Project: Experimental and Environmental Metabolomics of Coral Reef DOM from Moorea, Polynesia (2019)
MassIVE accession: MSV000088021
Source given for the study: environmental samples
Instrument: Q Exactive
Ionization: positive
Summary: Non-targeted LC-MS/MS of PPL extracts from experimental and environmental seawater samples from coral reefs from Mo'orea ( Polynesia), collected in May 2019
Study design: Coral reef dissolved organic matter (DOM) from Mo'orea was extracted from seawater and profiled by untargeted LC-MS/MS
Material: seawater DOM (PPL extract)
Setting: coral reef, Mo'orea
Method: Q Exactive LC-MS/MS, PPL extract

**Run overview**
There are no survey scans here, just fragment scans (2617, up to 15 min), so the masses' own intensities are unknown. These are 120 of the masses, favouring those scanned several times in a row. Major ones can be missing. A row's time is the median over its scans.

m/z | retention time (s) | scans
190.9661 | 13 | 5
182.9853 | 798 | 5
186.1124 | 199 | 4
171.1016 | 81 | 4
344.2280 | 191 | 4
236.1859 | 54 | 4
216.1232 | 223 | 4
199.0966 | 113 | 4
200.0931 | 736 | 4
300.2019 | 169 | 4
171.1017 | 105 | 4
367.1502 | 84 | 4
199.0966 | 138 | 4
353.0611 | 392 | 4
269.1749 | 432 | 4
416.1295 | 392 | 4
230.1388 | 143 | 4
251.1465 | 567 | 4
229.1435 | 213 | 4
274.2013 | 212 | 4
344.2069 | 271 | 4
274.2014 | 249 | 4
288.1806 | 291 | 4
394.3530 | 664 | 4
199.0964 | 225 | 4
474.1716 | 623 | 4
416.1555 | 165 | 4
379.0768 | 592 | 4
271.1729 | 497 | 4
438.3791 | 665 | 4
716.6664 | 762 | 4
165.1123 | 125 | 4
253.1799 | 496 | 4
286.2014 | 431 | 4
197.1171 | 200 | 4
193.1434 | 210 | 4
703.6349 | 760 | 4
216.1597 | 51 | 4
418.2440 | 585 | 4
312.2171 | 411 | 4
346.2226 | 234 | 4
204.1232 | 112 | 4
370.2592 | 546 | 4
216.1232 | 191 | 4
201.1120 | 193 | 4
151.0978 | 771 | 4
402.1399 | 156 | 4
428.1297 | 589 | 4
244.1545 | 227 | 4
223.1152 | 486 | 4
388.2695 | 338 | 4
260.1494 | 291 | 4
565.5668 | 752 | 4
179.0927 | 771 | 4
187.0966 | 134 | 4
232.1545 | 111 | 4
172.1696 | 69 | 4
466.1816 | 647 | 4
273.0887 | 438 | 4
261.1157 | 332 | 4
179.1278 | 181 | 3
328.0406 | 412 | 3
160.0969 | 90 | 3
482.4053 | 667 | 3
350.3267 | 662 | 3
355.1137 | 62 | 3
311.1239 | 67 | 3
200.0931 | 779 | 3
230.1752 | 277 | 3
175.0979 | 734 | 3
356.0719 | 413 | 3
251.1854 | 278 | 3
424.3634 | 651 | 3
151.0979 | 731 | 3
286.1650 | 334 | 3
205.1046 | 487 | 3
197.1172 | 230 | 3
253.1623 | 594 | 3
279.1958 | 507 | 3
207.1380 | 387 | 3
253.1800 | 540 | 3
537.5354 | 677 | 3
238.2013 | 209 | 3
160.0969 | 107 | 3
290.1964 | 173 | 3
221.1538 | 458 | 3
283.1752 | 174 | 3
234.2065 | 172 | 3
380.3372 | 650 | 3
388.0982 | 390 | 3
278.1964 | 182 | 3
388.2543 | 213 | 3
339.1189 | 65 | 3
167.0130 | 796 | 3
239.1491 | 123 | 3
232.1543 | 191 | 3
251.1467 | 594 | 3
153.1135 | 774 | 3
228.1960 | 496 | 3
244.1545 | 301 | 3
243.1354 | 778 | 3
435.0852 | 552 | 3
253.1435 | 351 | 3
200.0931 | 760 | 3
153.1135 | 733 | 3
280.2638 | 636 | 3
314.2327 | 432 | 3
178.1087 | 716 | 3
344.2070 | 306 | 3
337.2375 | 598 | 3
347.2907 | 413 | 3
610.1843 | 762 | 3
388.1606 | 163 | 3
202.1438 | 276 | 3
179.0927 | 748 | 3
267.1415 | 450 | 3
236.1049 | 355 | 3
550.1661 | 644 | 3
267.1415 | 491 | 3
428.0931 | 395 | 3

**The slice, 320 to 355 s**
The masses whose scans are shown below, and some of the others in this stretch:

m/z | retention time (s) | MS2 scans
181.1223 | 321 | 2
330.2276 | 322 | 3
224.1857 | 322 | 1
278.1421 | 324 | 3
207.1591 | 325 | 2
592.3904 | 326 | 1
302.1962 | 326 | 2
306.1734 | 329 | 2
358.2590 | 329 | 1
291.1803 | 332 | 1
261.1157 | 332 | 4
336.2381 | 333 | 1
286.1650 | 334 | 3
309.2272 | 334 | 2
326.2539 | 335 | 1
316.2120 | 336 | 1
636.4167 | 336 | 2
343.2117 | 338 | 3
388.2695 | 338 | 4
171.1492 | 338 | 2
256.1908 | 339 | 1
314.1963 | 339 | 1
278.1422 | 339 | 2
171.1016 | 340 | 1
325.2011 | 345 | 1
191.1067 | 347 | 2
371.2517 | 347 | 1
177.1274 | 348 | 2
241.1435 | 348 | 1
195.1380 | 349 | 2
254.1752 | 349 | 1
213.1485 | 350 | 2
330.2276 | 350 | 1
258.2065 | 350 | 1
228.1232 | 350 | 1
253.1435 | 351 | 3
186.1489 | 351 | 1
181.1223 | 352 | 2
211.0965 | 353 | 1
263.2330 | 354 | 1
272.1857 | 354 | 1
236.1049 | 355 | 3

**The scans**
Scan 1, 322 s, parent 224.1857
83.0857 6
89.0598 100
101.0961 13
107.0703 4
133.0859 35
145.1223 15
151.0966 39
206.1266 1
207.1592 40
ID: Triethylene glycol monobutyl ether, CCCCOCCOCCOCCO; C10H22O4, [M+NH4]+. No standard was run. Class: Organooxygen compounds.
Structure candidates for C10H22O4 [M+NH4]+, most likely first:
  Triethylene glycol monobutyl ether, CCCCOCCOCCOCCO: 0.96
  other: 0.04
Peak formulas, by exact mass:
  83.0857 C6H11+
  89.0598 C4H9O2+ from *CCOCCO
  101.0961 C6H13O+ from *CCOCCCC
  107.0703 C4H11O3+ from *OCCOCCO
  145.1223 C8H17O2+ from *CCOCCOCCCC
  151.0966 C6H15O4+ from *OCCOCCOCCO
  207.1592 C10H23O4+ loss of NH3

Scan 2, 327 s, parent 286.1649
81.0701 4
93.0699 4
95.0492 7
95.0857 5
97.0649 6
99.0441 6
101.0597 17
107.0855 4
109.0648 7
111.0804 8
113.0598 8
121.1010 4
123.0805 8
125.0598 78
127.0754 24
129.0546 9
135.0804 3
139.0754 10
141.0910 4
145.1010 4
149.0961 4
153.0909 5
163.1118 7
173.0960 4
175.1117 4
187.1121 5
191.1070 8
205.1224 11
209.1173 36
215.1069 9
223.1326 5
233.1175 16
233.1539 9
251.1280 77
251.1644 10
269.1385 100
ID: C14H24NO5+; most likely C14H20O5 as [M+NH4]+. No structure assigned.
Structure candidates for C14H20O5 [M+NH4]+, most likely first:
  CC1(C2CCC(C3(C)CCC(=O)O3)O2)CCC(=O)O1: 0.47
  other: 0.53
Peak formulas, by exact mass:
  95.0492 C6H7O+ loss of C8H17NO4
  95.0857 C7H11+ loss of C7H13NO5
  97.0649 C6H9O+ loss of C8H15NO4
  99.0441 C5H7O2+ loss of C9H17NO3
  101.0597 C5H9O2+ loss of C9H15NO3
  109.0648 C7H9O+ loss of C7H15NO4
  111.0804 C7H11O+ loss of C7H13NO4
  113.0598 C6H9O2+ loss of C8H15NO3
  125.0598 C7H9O2+ loss of C7H15NO3
  127.0754 C7H11O2+ loss of C7H13NO3
  129.0546 C6H9O3+ loss of C8H15NO2
  139.0754 C8H11O2+ loss of C6H13NO3
  141.0910 C8H13O2+ loss of C6H11NO3
  145.1010 C11H13+
  153.0909 C9H13O2+ loss of C5H11NO3
  163.1118 C11H15O+ loss of C3H9NO4
  173.0960 C12H13O+
  187.1121 C13H15O+
  191.1070 C12H15O2+
  205.1224 C13H17O2+
  209.1173 C12H17O3+ loss of C2H7NO2
  215.1069 C14H15O2+
  223.1326 C13H19O3+ loss of CH5NO2
  233.1175 C14H17O3+ loss of 2 H2O + NH3
  251.1280 C14H19O4+ loss of H2O + NH3
  269.1385 C14H21O5+ loss of NH3

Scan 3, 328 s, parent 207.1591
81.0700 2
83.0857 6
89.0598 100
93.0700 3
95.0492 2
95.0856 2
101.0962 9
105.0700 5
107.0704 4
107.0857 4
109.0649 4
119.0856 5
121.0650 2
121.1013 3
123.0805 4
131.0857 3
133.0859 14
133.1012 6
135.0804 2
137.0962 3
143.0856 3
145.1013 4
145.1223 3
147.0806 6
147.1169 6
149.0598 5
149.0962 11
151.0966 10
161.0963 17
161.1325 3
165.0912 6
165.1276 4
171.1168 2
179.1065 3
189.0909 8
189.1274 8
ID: Comes out with scan 1, and together they fit one molecule, C10H22O4, as [M+NH4]+ there and [M+H]+ here. Tentatively Triethylene glycol monobutyl ether, CCCCOCCOCCOCCO or a related isomer (C10H22O4, [M+H]+). Class: Organooxygen compounds.
Peak formulas, by exact mass:
  83.0857 C6H11+
  89.0598 C4H9O2+ loss of C6H14O2
  101.0962 C6H13O+ loss of C4H10O3
  105.0700 C8H9+
  109.0649 C7H9O+
  119.0856 C9H11+
  151.0966 C6H15O4+ loss of C4H8

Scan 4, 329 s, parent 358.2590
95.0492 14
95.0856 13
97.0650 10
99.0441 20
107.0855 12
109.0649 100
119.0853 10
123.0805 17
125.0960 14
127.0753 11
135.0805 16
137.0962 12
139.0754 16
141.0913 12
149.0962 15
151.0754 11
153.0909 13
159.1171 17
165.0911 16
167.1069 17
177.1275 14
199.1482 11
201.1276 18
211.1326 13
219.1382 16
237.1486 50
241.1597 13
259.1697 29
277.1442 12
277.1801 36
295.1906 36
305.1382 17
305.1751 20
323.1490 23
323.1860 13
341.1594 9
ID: Tentative composition C19H36NO5+.
Peak formulas, by exact mass:
  95.0492 C6H7O+
  95.0856 C7H11+
  97.0650 C6H9O+
  99.0441 C5H7O2+
  107.0855 C8H11+
  109.0649 C7H9O+
  119.0853 C9H11+
  125.0960 C8H13O+
  127.0753 C7H11O2+
  135.0805 C9H11O+
  137.0962 C9H13O+
  139.0754 C8H11O2+
  141.0913 C8H13O2+
  151.0754 C9H11O2+
  153.0909 C9H13O2+
  159.1171 C12H15+
  165.0911 C10H13O2+
  167.1069 C10H15O2+ loss of C9H21NO3
  177.1275 C12H17O+
  211.1326 C12H19O3+ loss of C7H17NO2
  241.1597 C17H21O+
  259.1697 C17H23O2+
  277.1801 C17H25O3+
  295.1906 C17H27O4+

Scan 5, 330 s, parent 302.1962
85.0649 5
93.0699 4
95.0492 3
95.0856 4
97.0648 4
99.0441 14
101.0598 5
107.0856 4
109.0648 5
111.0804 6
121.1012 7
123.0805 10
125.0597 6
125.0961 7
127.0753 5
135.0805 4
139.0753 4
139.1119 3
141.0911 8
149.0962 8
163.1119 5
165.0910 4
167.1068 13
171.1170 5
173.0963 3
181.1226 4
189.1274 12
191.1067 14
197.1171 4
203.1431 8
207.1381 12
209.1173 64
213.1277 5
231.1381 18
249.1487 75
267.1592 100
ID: Level 3: related to the [M+NH4]+ ion of Cyperanic acid, C=C(C(=O)O)C1CCC2(C)CCC(O)C2(C(C)=O)C1, with +H2O (+18.0106 Da). That gives C15H28NO5+. The link is tentative.
Peak formulas, by exact mass:
  85.0649 C5H9O+
  93.0699 C7H9+
  95.0492 C6H7O+
  95.0856 C7H11+
  97.0648 C6H9O+
  107.0856 C8H11+ loss of C7H17NO5
  109.0648 C7H9O+ loss of C8H19NO4
  111.0804 C7H11O+ loss of C8H17NO4
  125.0961 C8H13O+ loss of C7H15NO4
  135.0805 C9H11O+
  139.0753 C8H11O2+ loss of C7H17NO3
  163.1119 C11H15O+
  165.0910 C10H13O2+
  173.0963 C12H13O+
  189.1274 C13H17O+
  191.1067 C12H15O2+
  203.1431 C14H19O+
  207.1381 C13H19O2+
  209.1173 C12H17O3+
  213.1277 C15H17O+
  231.1381 C15H19O2+
  249.1487 C15H21O3+ loss of 2 H2O + NH3
  267.1592 C15H23O4+ loss of H2O + NH3

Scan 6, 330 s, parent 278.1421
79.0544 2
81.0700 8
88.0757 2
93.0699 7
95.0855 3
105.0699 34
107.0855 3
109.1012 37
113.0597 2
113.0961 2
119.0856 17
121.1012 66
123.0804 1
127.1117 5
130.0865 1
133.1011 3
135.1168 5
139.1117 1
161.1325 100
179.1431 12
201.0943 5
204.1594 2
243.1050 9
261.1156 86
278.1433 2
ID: C12H24NO4S+; most likely C12H20O4S as [M+NH4]+. No structure assigned.
Peak formulas, by exact mass:
  81.0700 C6H9+ loss of C6H15NO4S
  93.0699 C7H9+
  105.0699 C8H9+
  109.1012 C8H13+ loss of C4H11NO4S
  119.0856 C9H11+
  127.1117 C8H15O+ loss of C4H9NO3S
  135.1168 C10H15+
  179.1431 C12H19O+
  201.0943 C10H17O2S+ loss of C2H7NO2
  243.1050 C12H19O3S+ loss of H2O + NH3
  261.1156 C12H21O4S+ loss of NH3
  278.1433 precursor

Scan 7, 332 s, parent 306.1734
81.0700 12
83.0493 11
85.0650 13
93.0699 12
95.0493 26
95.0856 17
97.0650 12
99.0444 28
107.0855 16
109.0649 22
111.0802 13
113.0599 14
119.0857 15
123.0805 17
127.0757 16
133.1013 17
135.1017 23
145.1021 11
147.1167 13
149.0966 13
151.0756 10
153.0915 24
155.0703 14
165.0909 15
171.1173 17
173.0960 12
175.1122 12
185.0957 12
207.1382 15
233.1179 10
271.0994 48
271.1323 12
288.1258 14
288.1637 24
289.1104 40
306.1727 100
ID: Tentative composition C14H28NO4S+. This scan alone may not settle the call.
Peak formulas, by exact mass:
  81.0700 C6H9+
  83.0493 C5H7O+
  85.0650 C5H9O+
  93.0699 C7H9+
  95.0493 C6H7O+
  95.0856 C7H11+
  97.0650 C6H9O+
  99.0444 C5H7O2+
  107.0855 C8H11+
  109.0649 C7H9O+
  111.0802 C7H11O+ loss of C7H17NO3S
  113.0599 C6H9O2+ loss of C8H19NO2S
  119.0857 C9H11+
  127.0757 C7H11O2+ loss of C7H17NO2S
  135.1017 C6H15O3+ loss of C8H13NOS
  145.1021 C11H13+
  147.1167 C11H15+
  151.0756 C9H11O2+
  153.0915 C9H13O2+
  155.0703 C8H11O3+
  165.0909 C10H13O2+
  171.1173 C13H15+
  173.0960 C12H13O+
  175.1122 C12H15O+
  207.1382 C13H19O2+
  288.1637 C14H26NO3S+ loss of H2O
  306.1727 precursor

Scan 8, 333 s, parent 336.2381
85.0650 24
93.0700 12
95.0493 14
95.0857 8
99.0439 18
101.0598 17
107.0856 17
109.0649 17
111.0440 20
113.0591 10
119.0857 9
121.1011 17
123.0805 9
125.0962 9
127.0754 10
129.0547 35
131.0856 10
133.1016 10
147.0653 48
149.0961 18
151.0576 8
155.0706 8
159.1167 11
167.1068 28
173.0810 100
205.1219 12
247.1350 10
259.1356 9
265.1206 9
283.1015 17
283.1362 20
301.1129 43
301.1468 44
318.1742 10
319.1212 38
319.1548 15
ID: Tentative composition C16H34NO6+.
Peak formulas, by exact mass:
  85.0650 C5H9O+
  93.0700 C7H9+
  95.0493 C6H7O+
  95.0857 C7H11+
  99.0439 C5H7O2+
  101.0598 C5H9O2+
  107.0856 C8H11+
  109.0649 C7H9O+
  111.0440 C6H7O2+
  113.0591 C6H9O2+
  119.0857 C9H11+
  125.0962 C8H13O+
  127.0754 C7H11O2+
  129.0547 C6H9O3+
  131.0856 C10H11+
  147.0653 C6H11O4+ loss of C10H23NO2
  155.0706 C8H11O3+
  159.1167 C12H15+
  167.1068 C10H15O2+
  173.0810 C8H13O4+
  205.1219 C13H17O2+

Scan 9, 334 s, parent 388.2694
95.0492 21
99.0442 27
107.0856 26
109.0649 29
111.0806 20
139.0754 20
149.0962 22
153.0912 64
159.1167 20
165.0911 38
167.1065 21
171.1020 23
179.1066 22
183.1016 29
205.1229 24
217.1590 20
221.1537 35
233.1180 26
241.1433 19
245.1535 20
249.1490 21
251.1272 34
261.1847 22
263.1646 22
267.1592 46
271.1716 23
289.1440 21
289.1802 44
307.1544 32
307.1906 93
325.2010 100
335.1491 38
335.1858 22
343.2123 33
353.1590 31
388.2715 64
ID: Tentative composition C20H38NO6+.
Peak formulas, by exact mass:
  95.0492 C6H7O+
  99.0442 C5H7O2+
  107.0856 C8H11+
  109.0649 C7H9O+
  111.0806 C7H11O+
  139.0754 C8H11O2+
  153.0912 C9H13O2+
  159.1167 C12H15+
  165.0911 C10H13O2+
  167.1065 C10H15O2+
  171.1020 C9H15O3+
  179.1066 C11H15O2+
  183.1016 C10H15O3+
  205.1229 C13H17O2+
  241.1433 C13H21O4+ loss of C7H17NO2
  261.1847 C17H25O2+
  289.1802 C18H25O3+
  307.1906 C18H27O4+
  325.2010 C18H29O5+
  343.2123 C18H31O6+ loss of C2H7N
  388.2715 precursor

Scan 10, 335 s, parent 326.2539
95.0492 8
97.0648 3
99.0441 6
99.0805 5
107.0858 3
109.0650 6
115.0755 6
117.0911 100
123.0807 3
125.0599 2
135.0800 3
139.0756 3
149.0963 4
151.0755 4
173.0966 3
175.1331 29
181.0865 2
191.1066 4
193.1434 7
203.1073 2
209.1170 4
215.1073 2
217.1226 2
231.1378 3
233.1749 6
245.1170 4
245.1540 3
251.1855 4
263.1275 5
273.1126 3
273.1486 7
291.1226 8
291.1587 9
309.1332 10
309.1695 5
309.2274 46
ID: Tentatively PPG (5), CC(O)COC(C)COC(C)COC(C)COC(C)CO or a related isomer (C15H32O6, [M+NH4]+). Class: Organooxygen compounds.
Structure candidates for C15H32O6 [M+NH4]+, most likely first:
  PPG (5), CC(O)COC(C)COC(C)COC(C)COC(C)CO: 0.31
  OCCCOCCCOCCCOCCCOCCCO: 0.22
  CC(O)COCC(C)OCC(C)OCC(C)OCC(C)O (in silico): 0.06
  CC(O)COC(C)COCC(C)OCC(C)OCC(C)O: 0.04
  CC(O)COCC(C)OC(C)COCC(C)OC(C)CO: 0.03
  other: 0.34
Peak formulas, by exact mass:
  95.0492 C6H7O+
  99.0441 C5H7O2+
  99.0805 C6H11O+
  109.0650 C7H9O+
  115.0755 C6H11O2+
  117.0911 C6H13O2+
  175.1331 C9H19O3+
  193.1434 C9H21O4+ loss of C6H15NO2
  233.1749 C12H25O4+
  251.1855 C12H27O5+ loss of C3H9NO
  309.2274 C15H33O6+ loss of NH3

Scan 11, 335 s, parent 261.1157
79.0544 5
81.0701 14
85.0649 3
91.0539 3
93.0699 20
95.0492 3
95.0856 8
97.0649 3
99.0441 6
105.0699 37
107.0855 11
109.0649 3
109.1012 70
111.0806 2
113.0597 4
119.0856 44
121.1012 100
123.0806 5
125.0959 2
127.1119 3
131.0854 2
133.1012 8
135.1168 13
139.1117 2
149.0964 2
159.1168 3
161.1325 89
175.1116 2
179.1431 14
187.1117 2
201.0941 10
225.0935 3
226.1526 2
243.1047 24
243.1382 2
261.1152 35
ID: C12H21O4S+; most likely C12H20O4S as [M+H]+. No structure assigned.
Peak formulas, by exact mass:
  79.0544 C6H7+ loss of C6H14O4S
  81.0701 C6H9+ loss of C6H12O4S
  93.0699 C7H9+ loss of C5H12O4S
  95.0856 C7H11+ loss of C5H10O4S
  99.0441 C5H7O2+ loss of C7H14O2S
  105.0699 C8H9+
  107.0855 C8H11+ loss of C4H10O4S
  109.1012 C8H13+ loss of C4H8O4S
  113.0597 C6H9O2+ loss of C6H12O2S
  119.0856 C9H11+
  135.1168 C10H15+ loss of C2H6O4S
  161.1325 C12H17+
  179.1431 C12H19O+ loss of H2O3S
  201.0941 C10H17O2S+ loss of C2H4O2
  243.1047 C12H19O3S+ loss of H2O
  261.1152 precursor

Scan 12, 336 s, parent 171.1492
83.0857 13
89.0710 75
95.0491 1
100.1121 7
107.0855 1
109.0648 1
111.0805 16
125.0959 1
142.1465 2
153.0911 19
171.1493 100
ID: C9H19N2O+; most likely C9H18N2O as [M+H]+. No structure assigned.
Structure candidates for C9H18N2O [M+H]+, most likely first:
  2-amino-N-cyclohexylpropanamide, CC(N)C(=O)NC1CCCCC1: 0.08
  2-(methylamino)-N-(1-methylcyclopentyl)acetamide, CNCC(=O)NC1(C)CCCC1: 0.04
  1-Cyclohexyl-3-ethylurea, CCNC(=O)NC1CCCCC1: 0.04
  other: 0.84
Peak formulas, by exact mass:
  83.0857 C6H11+ loss of C3H8N2O
  89.0710 C3H9N2O+ loss of C6H10
  100.1121 C6H14N+ loss of C3H5NO
  111.0805 C7H11O+ loss of C2H8N2
  171.1493 precursor

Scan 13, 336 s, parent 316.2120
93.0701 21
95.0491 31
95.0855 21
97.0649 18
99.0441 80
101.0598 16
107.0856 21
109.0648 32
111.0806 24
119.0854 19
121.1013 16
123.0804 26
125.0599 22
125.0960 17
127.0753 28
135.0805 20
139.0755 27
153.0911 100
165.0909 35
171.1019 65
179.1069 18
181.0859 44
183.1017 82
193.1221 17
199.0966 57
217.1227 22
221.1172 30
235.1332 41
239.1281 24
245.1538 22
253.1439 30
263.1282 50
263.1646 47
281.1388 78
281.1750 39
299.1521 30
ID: C16H30NO5+; most likely C16H26O5 as [M+NH4]+. No structure assigned.
Peak formulas, by exact mass:
  93.0701 C7H9+
  95.0491 C6H7O+
  95.0855 C7H11+
  97.0649 C6H9O+
  99.0441 C5H7O2+
  101.0598 C5H9O2+
  107.0856 C8H11+
  109.0648 C7H9O+
  111.0806 C7H11O+
  119.0854 C9H11+
  125.0599 C7H9O2+ loss of C9H21NO3
  125.0960 C8H13O+ loss of C8H17NO4
  127.0753 C7H11O2+ loss of C9H19NO3
  135.0805 C9H11O+
  139.0755 C8H11O2+ loss of C8H19NO3
  153.0911 C9H13O2+ loss of C7H17NO3
  165.0909 C10H13O2+
  171.1019 C9H15O3+ loss of C7H15NO2
  183.1017 C10H15O3+ loss of C6H15NO2
  199.0966 C10H15O4+ loss of C6H15NO
  217.1227 C14H17O2+
  221.1172 C13H17O3+
  235.1332 C14H19O3+
  239.1281 C13H19O4+
  245.1538 C16H21O2+
  253.1439 C14H21O4+
  263.1646 C16H23O3+ loss of 2 H2O + NH3
  281.1750 C16H25O4+ loss of H2O + NH3

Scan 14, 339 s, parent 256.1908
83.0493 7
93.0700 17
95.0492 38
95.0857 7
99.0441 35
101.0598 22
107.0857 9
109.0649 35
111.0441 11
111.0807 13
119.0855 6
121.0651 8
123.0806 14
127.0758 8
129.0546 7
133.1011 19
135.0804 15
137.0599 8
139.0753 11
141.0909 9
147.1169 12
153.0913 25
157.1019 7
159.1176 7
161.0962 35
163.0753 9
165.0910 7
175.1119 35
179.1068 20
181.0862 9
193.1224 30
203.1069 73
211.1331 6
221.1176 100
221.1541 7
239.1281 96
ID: C14H26NO3+; most likely C14H22O3 as [M+NH4]+. No structure assigned.
Peak formulas, by exact mass:
  83.0493 C5H7O+ loss of C9H19NO2
  93.0700 C7H9+ loss of C7H17NO3
  95.0492 C6H7O+ loss of C8H19NO2
  95.0857 C7H11+ loss of C7H15NO3
  99.0441 C5H7O2+ loss of C9H19NO
  101.0598 C5H9O2+ loss of C9H17NO
  107.0857 C8H11+ loss of C6H15NO3
  109.0649 C7H9O+ loss of C7H17NO2
  111.0441 C6H7O2+ loss of C8H19NO
  111.0807 C7H11O+ loss of C7H15NO2
  119.0855 C9H11+
  121.0651 C8H9O+
  127.0758 C7H11O2+ loss of C7H15NO
  129.0546 C6H9O3+ loss of C8H17N
  135.0804 C9H11O+
  137.0599 C8H9O2+
  139.0753 C8H11O2+ loss of C6H15NO
  141.0909 C8H13O2+ loss of C6H13NO
  147.1169 C11H15+
  153.0913 C9H13O2+ loss of C5H13NO
  157.1019 C12H13+
  159.1176 C12H15+
  161.0962 C11H13O+
  175.1119 C12H15O+
  179.1068 C11H15O2+
  193.1224 C12H17O2+
  211.1331 C12H19O3+ loss of C2H7N
  221.1541 C14H21O2+ loss of H2O + NH3

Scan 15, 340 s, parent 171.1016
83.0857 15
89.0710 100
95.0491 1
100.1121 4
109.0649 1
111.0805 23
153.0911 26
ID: C9H15O3+; most likely C9H14O3 as [M+H]+. No structure assigned.

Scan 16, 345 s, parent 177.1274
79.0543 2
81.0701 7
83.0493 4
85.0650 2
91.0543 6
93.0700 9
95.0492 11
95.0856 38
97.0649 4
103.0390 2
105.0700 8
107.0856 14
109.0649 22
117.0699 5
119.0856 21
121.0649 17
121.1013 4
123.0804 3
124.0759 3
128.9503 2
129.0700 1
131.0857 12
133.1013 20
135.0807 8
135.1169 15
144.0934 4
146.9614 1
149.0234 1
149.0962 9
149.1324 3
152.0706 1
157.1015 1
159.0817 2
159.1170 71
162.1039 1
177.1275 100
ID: Ion formula C12H17O+; adduct and structure open.
Peak formulas, by exact mass:
  81.0701 C6H9+ loss of C6H8O
  83.0493 C5H7O+ loss of C7H10
  91.0543 C7H7+ loss of C5H10O
  93.0700 C7H9+ loss of C5H8O
  95.0492 C6H7O+ loss of C6H10
  95.0856 C7H11+ loss of C5H6O
  97.0649 C6H9O+ loss of C6H8
  105.0700 C8H9+ loss of C4H8O
  107.0856 C8H11+ loss of C4H6O
  109.0649 C7H9O+ loss of C5H8
  117.0699 C9H9+ loss of C3H8O
  119.0856 C9H11+ loss of C3H6O
  121.0649 C8H9O+ loss of C4H8
  131.0857 C10H11+ loss of C2H6O
  135.0807 C9H11O+ loss of C3H6
  135.1169 C10H15+ loss of C2H2O
  149.1324 C11H17+ loss of CO
  159.1170 C12H15+ loss of H2O
  177.1275 precursor

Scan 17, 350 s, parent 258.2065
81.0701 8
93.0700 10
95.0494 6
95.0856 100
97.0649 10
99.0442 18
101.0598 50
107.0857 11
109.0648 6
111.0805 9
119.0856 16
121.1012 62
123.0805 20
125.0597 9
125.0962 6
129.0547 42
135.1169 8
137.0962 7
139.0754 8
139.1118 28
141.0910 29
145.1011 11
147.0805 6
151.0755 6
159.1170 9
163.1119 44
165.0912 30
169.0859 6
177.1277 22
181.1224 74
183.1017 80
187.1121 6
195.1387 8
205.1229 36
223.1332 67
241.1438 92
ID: Tentative composition C14H28NO3+.
Peak formulas, by exact mass:
  81.0701 C6H9+ loss of C8H19NO3
  93.0700 C7H9+
  95.0494 C6H7O+
  95.0856 C7H11+ loss of C7H17NO3
  97.0649 C6H9O+ loss of C8H19NO2
  99.0442 C5H7O2+ loss of C9H21NO
  101.0598 C5H9O2+ loss of C9H19NO
  107.0857 C8H11+
  109.0648 C7H9O+
  111.0805 C7H11O+ loss of C7H17NO2
  119.0856 C9H11+
  125.0597 C7H9O2+
  125.0962 C8H13O+ loss of C6H15NO2
  129.0547 C6H9O3+ loss of C8H19N
  135.1169 C10H15+
  137.0962 C9H13O+
  139.0754 C8H11O2+
  139.1118 C9H15O+ loss of C5H13NO2
  141.0910 C8H13O2+ loss of C6H15NO
  145.1011 C11H13+
  159.1170 C12H15+
  163.1119 C11H15O+
  177.1277 C12H17O+
  181.1224 C11H17O2+
  195.1387 C12H19O2+

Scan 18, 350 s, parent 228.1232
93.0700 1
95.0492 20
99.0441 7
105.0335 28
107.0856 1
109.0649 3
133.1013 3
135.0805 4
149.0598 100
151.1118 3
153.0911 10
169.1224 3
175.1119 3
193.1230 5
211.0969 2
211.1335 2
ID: Ion formula C11H18NO4+; adduct and structure open. Class: Benzene and substituted derivatives.
Peak formulas, by exact mass:
  95.0492 C6H7O+ loss of C5H11NO3
  99.0441 C5H7O2+ loss of C6H11NO2
  105.0335 C7H5O+
  135.0805 C9H11O+ loss of C2H7NO3
  149.0598 C9H9O2+
  153.0911 C9H13O2+ loss of C2H5NO2

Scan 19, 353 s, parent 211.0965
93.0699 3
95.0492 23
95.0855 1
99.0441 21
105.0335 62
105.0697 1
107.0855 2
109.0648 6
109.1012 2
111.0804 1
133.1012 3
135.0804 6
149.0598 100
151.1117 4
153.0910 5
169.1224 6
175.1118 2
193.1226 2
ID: Tentatively 2-(2-Hydroxyethoxy)ethyl benzoate, O=C(OCCOCCO)c1ccccc1 or a related isomer (C11H14O4, [M+H]+).
Structure candidates for C11H14O4 [M+H]+, most likely first:
  2-(2-Hydroxyethoxy)ethyl benzoate, O=C(OCCOCCO)c1ccccc1: 0.34
  other: 0.66
Peak formulas, by exact mass:
  95.0492 C6H7O+ loss of C5H8O3
  99.0441 C5H7O2+ loss of C6H8O2
  105.0335 C7H5O+ loss of C4H10O3
  109.0648 C7H9O+ loss of C4H6O3
  135.0804 C9H11O+ loss of C2H4O3
  149.0598 C9H9O2+ loss of C2H6O2
  153.0910 C9H13O2+ loss of C2H2O2

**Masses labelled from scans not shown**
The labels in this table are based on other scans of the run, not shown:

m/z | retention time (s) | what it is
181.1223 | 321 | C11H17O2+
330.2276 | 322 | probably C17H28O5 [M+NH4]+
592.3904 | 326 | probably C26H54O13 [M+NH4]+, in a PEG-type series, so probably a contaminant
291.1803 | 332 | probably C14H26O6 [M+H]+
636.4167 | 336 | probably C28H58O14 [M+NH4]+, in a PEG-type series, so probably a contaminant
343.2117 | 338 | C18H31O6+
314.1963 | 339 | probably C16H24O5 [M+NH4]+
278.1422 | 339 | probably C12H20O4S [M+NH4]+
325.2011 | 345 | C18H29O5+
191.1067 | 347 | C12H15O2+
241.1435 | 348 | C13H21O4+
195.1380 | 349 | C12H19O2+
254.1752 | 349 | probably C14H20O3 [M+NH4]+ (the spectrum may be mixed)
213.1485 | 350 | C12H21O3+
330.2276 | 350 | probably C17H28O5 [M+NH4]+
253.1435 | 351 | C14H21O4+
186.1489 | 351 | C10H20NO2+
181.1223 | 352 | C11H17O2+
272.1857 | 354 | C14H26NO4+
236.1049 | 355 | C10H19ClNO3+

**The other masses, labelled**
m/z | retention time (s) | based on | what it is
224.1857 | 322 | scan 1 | Triethylene glycol monobutyl ether, C10H22O4 [M+NH4]+, usually a lab contaminant
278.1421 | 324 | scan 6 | probably C12H20O4S [M+NH4]+
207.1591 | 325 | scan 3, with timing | probably [M+H]+ of the molecule that gives 224.1857 (Triethylene glycol monobutyl ether), usually a lab contaminant
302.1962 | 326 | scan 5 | C15H28NO5+
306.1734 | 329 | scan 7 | tentatively C14H28NO4S+
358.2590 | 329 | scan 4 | tentatively C19H36NO5+
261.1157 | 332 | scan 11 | probably C12H20O4S [M+H]+
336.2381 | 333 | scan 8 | tentatively C16H34NO6+
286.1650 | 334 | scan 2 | probably C14H20O5 [M+NH4]+
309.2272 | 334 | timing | probably [M+H]+ of the molecule that gives 326.2539 (tentatively PPG (5) or an isomer), usually a lab contaminant
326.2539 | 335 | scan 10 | tentatively PPG (5) or an isomer, C15H32O6 [M+NH4]+, usually a lab contaminant
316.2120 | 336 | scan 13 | probably C16H26O5 [M+NH4]+
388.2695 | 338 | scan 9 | tentatively C20H38NO6+
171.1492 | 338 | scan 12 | probably C9H18N2O [M+H]+
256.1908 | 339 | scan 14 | probably C14H22O3 [M+NH4]+
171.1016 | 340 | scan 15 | probably C9H14O3 [M+H]+
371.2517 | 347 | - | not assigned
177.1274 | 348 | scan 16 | C12H17O+
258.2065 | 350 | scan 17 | tentatively C14H28NO3+
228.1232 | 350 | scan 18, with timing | probably [M+NH4]+ of the molecule that gives 211.0965 (tentatively 2-(2-Hydroxyethoxy)ethyl benzoate or an isomer), usually a lab contaminant
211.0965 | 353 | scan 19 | tentatively 2-(2-Hydroxyethoxy)ethyl benzoate or an isomer, C11H14O4 [M+H]+, usually a lab contaminant
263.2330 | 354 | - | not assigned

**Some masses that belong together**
- At 322 s, 2 masses probably come from one molecule, Triethylene glycol monobutyl ether (C10H22O4), usually a lab contaminant: 224.1857 [M+NH4]+ and 207.1591 [M+H]+.
- At 335 s, 2 masses probably come from one molecule, tentatively PPG (5) or an isomer (C15H32O6), usually a lab contaminant: 326.2539 [M+NH4]+ and 309.2272 [M+H]+.
- At 353 s, 2 masses probably come from one molecule, tentatively 2-(2-Hydroxyethoxy)ethyl benzoate or an isomer (C11H14O4), usually a lab contaminant: 211.0965 [M+H]+ and 228.1232 [M+NH4]+.